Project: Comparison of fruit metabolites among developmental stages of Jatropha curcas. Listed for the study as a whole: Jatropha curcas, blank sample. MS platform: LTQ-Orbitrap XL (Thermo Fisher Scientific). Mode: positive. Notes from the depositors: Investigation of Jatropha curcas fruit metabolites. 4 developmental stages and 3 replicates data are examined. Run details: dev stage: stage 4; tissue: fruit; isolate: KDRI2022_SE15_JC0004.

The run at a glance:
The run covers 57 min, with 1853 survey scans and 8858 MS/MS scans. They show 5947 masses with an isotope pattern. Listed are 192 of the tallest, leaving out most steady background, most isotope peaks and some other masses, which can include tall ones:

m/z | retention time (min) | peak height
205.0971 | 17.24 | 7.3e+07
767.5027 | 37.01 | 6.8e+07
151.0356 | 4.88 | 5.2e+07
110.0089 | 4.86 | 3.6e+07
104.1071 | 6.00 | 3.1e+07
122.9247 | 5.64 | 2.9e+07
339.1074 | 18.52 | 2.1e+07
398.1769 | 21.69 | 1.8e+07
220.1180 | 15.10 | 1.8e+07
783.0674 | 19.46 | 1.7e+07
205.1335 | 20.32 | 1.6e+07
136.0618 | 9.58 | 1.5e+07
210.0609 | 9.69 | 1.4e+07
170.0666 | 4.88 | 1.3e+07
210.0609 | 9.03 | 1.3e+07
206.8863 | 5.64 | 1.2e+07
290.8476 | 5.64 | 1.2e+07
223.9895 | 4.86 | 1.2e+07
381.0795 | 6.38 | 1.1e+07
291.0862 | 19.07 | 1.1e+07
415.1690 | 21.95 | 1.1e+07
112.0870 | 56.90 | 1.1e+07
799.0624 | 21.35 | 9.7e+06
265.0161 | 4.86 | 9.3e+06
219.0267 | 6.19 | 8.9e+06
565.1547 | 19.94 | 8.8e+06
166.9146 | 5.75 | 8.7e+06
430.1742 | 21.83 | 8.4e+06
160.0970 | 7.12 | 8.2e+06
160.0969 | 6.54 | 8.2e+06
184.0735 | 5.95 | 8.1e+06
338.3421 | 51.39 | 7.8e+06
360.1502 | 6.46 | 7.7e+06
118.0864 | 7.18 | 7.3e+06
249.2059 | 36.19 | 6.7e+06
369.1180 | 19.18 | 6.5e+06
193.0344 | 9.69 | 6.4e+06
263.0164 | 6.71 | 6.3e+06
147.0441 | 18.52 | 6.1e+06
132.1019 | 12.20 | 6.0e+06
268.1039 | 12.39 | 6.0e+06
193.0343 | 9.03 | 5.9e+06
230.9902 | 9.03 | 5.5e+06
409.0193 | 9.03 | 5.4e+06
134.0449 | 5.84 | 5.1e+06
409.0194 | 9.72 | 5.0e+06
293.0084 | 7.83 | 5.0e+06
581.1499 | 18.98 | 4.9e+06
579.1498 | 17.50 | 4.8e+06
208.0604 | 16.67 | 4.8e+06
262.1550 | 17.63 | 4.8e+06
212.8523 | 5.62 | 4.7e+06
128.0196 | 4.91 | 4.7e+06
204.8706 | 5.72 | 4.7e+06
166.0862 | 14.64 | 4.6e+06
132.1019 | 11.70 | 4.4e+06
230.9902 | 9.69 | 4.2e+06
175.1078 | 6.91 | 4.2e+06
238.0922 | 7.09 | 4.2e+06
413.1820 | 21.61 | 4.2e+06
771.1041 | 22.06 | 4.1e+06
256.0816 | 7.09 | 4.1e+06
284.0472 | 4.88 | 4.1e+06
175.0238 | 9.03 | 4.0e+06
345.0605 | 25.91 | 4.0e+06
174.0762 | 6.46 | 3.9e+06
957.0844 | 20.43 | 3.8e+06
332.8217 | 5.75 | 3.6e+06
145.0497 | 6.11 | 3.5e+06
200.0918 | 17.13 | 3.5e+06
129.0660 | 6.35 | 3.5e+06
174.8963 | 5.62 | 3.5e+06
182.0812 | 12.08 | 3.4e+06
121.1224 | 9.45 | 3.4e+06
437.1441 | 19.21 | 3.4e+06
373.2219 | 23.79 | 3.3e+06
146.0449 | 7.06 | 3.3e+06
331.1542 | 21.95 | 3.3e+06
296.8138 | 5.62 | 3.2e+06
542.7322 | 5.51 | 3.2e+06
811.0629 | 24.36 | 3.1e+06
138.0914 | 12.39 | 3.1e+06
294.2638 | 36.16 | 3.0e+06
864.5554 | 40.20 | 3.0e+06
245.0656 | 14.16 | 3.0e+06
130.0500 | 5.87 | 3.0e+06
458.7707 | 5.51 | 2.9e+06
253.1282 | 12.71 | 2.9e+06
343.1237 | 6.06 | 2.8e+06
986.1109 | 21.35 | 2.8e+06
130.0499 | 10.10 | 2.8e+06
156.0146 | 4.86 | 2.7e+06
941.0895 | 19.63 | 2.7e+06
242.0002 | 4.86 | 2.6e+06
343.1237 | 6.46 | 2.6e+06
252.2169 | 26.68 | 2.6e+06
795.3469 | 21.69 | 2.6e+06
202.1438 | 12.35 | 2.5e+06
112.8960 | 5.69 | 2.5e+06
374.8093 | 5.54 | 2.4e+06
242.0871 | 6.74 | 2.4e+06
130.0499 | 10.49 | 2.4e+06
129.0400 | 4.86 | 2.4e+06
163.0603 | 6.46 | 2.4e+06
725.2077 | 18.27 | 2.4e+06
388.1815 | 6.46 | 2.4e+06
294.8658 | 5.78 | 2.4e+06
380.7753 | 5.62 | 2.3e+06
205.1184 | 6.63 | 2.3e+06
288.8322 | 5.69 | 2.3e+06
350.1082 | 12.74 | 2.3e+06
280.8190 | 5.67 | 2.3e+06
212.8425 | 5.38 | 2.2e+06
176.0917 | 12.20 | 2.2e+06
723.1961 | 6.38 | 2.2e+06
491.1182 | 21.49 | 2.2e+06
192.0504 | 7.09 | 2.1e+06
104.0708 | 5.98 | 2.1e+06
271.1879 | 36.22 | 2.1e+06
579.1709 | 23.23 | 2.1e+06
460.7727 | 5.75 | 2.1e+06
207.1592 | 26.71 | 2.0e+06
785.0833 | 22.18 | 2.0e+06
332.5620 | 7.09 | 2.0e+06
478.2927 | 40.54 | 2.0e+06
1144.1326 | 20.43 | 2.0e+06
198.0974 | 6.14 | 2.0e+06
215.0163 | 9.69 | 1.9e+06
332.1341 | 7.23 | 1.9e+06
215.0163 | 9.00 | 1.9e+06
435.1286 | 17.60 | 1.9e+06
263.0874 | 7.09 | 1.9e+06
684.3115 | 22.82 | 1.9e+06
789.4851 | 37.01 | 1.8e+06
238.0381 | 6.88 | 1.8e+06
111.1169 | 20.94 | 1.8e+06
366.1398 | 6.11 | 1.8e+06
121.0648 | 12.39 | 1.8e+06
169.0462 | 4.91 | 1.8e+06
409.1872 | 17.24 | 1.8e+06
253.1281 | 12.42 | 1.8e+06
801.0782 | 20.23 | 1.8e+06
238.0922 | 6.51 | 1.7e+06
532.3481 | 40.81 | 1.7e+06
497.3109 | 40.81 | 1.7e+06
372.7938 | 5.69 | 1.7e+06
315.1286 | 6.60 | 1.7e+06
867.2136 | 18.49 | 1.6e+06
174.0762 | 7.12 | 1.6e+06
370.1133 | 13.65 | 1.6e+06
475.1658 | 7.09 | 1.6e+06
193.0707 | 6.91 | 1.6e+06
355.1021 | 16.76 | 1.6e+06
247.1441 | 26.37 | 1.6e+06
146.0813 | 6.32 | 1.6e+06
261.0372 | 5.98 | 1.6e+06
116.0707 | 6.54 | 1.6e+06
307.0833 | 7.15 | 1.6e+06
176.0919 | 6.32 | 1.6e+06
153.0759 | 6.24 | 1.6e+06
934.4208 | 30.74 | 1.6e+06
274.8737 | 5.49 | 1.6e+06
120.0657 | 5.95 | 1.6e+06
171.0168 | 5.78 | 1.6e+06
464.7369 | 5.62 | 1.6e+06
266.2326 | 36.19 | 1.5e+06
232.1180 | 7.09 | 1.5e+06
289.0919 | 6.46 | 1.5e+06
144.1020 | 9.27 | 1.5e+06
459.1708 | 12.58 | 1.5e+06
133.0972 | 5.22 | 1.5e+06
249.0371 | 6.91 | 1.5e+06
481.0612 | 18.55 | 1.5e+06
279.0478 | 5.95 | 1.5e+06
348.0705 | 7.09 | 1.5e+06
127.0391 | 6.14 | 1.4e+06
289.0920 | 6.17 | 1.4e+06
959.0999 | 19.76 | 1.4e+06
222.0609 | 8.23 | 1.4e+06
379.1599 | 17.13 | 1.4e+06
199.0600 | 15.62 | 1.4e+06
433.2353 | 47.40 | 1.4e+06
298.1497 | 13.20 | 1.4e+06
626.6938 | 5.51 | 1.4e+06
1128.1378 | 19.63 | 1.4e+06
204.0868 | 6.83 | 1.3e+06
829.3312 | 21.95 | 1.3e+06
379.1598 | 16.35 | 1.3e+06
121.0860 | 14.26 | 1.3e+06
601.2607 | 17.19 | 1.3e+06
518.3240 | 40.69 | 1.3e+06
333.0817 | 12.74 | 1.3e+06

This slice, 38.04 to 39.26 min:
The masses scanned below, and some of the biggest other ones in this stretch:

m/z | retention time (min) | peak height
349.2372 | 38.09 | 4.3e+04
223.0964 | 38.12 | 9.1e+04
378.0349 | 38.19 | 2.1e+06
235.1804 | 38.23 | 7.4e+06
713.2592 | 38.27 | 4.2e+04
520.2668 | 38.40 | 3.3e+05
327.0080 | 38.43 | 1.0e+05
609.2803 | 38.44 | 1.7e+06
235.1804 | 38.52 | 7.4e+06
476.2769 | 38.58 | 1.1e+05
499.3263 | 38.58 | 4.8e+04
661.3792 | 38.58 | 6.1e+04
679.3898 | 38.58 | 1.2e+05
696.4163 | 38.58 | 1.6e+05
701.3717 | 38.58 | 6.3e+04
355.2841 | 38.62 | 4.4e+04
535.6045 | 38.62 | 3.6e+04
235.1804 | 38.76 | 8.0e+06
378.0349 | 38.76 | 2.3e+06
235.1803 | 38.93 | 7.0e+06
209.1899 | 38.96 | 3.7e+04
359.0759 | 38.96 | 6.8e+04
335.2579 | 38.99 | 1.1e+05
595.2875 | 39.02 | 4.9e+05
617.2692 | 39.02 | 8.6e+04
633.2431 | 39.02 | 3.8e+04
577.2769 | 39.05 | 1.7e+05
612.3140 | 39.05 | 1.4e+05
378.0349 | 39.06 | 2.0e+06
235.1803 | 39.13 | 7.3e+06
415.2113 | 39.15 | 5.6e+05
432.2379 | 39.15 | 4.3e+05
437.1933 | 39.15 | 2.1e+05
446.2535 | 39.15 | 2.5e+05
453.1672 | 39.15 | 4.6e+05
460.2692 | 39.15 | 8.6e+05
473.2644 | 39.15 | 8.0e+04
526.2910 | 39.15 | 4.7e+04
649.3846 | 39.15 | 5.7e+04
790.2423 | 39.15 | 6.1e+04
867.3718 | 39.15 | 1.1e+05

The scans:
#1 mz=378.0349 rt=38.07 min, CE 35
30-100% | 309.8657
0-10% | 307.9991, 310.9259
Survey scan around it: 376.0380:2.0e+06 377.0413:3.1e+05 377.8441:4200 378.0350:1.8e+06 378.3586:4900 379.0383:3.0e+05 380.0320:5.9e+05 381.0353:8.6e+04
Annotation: Reads as inorganic or metal-containing ion. A better scan would help confirm this.

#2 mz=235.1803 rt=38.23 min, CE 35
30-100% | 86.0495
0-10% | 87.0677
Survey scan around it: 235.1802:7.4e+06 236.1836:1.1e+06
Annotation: Best ion formula, uncertain: C14H23N2O+. Some main peaks are unassigned, so the spectrum may be mixed.

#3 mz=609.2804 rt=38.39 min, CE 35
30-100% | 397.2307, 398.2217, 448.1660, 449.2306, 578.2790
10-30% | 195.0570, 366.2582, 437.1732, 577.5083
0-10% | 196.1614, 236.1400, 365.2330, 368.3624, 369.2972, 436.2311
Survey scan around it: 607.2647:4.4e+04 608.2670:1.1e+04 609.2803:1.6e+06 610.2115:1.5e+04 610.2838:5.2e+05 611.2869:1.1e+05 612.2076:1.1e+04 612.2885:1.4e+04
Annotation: Tentatively Reserpine, COC(=O)C1C2CC3c4[nH]c5cc(OC)ccc5c4CCN3CC2CC(OC(=O)c2cc(OC)c(OC)c(OC)c2)C1OC (C33H40N2O9, [M+H]+). A better scan would help confirm this.
Ranked candidates for C33H40N2O9 [M+H]+: Reserpine, COC(=O)C1C2CC3c4[nH]c5cc(OC)ccc5c4CCN3CC2CC(OC(=O)c2cc(OC)c(OC)c(OC)c2)C1OC: 52% | Methoserpidine, COC(=O)C1C2CC3c4[nH]c5ccc(OC)cc5c4CCN3CC2CC(OC(=O)c2cc(OC)c(OC)c(OC)c2)C1OC: 18% | something else: 30%
Assigned peaks: 195.0570 = C12H7N2O+ | 365.2330 = C21H33O5+ | 437.1732 = C24H25N2O6+

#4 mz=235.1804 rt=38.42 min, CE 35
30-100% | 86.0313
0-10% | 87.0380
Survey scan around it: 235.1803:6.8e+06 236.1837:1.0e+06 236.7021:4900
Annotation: Best ion formula, uncertain: C14H23N2O+. Some main peaks are unassigned, so the spectrum may be mixed.

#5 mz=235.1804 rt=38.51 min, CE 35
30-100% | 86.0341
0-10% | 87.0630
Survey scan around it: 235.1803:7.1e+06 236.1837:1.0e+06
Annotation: Best ion formula, uncertain: C14H23N2O+. Some main peaks are unassigned, so the spectrum may be mixed.

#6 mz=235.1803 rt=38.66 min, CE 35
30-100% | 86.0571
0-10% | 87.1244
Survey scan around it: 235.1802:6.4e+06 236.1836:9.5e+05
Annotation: Best ion formula, uncertain: C14H23N2O+. Some main peaks are unassigned, so the spectrum may be mixed.

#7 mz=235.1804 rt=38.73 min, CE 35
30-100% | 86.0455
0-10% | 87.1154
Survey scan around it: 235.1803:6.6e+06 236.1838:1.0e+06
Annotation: Best ion formula, uncertain: C14H23N2O+. Some main peaks are unassigned, so the spectrum may be mixed.

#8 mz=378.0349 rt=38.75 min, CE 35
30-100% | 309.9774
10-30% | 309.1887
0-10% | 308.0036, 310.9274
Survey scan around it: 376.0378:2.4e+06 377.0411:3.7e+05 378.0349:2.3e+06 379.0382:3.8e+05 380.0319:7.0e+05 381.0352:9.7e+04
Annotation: Reads as inorganic or metal-containing ion. A better scan would help confirm this.

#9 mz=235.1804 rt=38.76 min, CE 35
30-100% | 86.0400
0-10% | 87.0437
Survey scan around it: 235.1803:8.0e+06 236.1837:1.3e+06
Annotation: Best ion formula, uncertain: C14H23N2O+. Some main peaks are unassigned, so the spectrum may be mixed.

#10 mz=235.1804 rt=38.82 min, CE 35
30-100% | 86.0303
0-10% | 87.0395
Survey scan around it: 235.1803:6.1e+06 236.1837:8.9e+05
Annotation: Best ion formula, uncertain: C14H23N2O+. Some main peaks are unassigned, so the spectrum may be mixed.

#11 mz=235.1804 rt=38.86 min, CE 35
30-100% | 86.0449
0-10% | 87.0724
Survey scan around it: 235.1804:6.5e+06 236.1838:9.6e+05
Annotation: Best ion formula, uncertain: C14H23N2O+. Some main peaks are unassigned, so the spectrum may be mixed.

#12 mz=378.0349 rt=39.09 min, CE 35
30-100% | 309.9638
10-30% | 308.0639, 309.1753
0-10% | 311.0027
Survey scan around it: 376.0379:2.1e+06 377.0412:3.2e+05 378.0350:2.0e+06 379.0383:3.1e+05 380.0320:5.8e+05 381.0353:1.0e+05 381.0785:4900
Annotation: Reads as inorganic or metal-containing ion. A better scan would help confirm this.

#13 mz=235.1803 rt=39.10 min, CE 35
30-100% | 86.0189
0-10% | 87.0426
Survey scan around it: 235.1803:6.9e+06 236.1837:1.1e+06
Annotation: Best ion formula, uncertain: C14H23N2O+. Some main peaks are unassigned, so the spectrum may be mixed.

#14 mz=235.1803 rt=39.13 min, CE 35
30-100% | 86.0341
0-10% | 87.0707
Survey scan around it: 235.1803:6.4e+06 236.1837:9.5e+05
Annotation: Best ion formula, uncertain: C14H23N2O+. Some main peaks are unassigned, so the spectrum may be mixed.

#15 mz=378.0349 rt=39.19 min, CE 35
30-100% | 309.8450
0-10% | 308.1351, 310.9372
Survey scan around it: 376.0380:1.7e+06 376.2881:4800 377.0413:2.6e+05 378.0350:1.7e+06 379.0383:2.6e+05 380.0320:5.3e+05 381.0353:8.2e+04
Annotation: Reads as inorganic or metal-containing ion. A better scan would help confirm this.

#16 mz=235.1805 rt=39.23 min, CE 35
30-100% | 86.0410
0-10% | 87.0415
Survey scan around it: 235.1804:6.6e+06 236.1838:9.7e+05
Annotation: Best ion formula, uncertain: C14H23N2O+. Some main peaks are unassigned, so the spectrum may be mixed.

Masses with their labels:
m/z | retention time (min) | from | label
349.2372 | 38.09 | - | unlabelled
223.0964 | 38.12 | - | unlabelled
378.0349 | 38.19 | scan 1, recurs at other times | probably an inorganic or metal-containing ion (perhaps background, or a peak's tail)
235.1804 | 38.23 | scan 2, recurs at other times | tentatively C14H23N2O+ (the spectrum may be mixed) (perhaps background, or a peak's tail)
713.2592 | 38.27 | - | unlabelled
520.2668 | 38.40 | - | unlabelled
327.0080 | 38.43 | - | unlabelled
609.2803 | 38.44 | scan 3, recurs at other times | tentatively Reserpine, C33H40N2O9 [M+H]+, often an added standard (perhaps background, or a peak's tail)
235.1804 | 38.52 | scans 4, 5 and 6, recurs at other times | tentatively C14H23N2O+ (the spectrum may be mixed) (perhaps background, or a peak's tail)
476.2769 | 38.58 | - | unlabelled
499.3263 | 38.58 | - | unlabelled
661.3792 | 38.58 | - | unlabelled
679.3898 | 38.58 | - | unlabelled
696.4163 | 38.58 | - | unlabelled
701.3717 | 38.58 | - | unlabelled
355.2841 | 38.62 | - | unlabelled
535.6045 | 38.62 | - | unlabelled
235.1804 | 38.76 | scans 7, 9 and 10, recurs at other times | tentatively C14H23N2O+ (the spectrum may be mixed) (perhaps background, or a peak's tail)
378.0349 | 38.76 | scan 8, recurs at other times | probably an inorganic or metal-containing ion (perhaps background, or a peak's tail)
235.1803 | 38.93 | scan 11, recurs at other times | tentatively C14H23N2O+ (the spectrum may be mixed) (perhaps background, or a peak's tail)
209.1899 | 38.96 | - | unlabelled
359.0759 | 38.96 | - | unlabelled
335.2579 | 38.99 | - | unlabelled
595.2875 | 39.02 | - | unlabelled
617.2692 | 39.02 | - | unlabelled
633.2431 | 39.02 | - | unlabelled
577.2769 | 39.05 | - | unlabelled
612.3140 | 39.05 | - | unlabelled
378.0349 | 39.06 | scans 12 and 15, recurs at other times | probably an inorganic or metal-containing ion (perhaps background, or a peak's tail)
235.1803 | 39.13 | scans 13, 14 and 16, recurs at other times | tentatively C14H23N2O+ (the spectrum may be mixed) (perhaps background, or a peak's tail)
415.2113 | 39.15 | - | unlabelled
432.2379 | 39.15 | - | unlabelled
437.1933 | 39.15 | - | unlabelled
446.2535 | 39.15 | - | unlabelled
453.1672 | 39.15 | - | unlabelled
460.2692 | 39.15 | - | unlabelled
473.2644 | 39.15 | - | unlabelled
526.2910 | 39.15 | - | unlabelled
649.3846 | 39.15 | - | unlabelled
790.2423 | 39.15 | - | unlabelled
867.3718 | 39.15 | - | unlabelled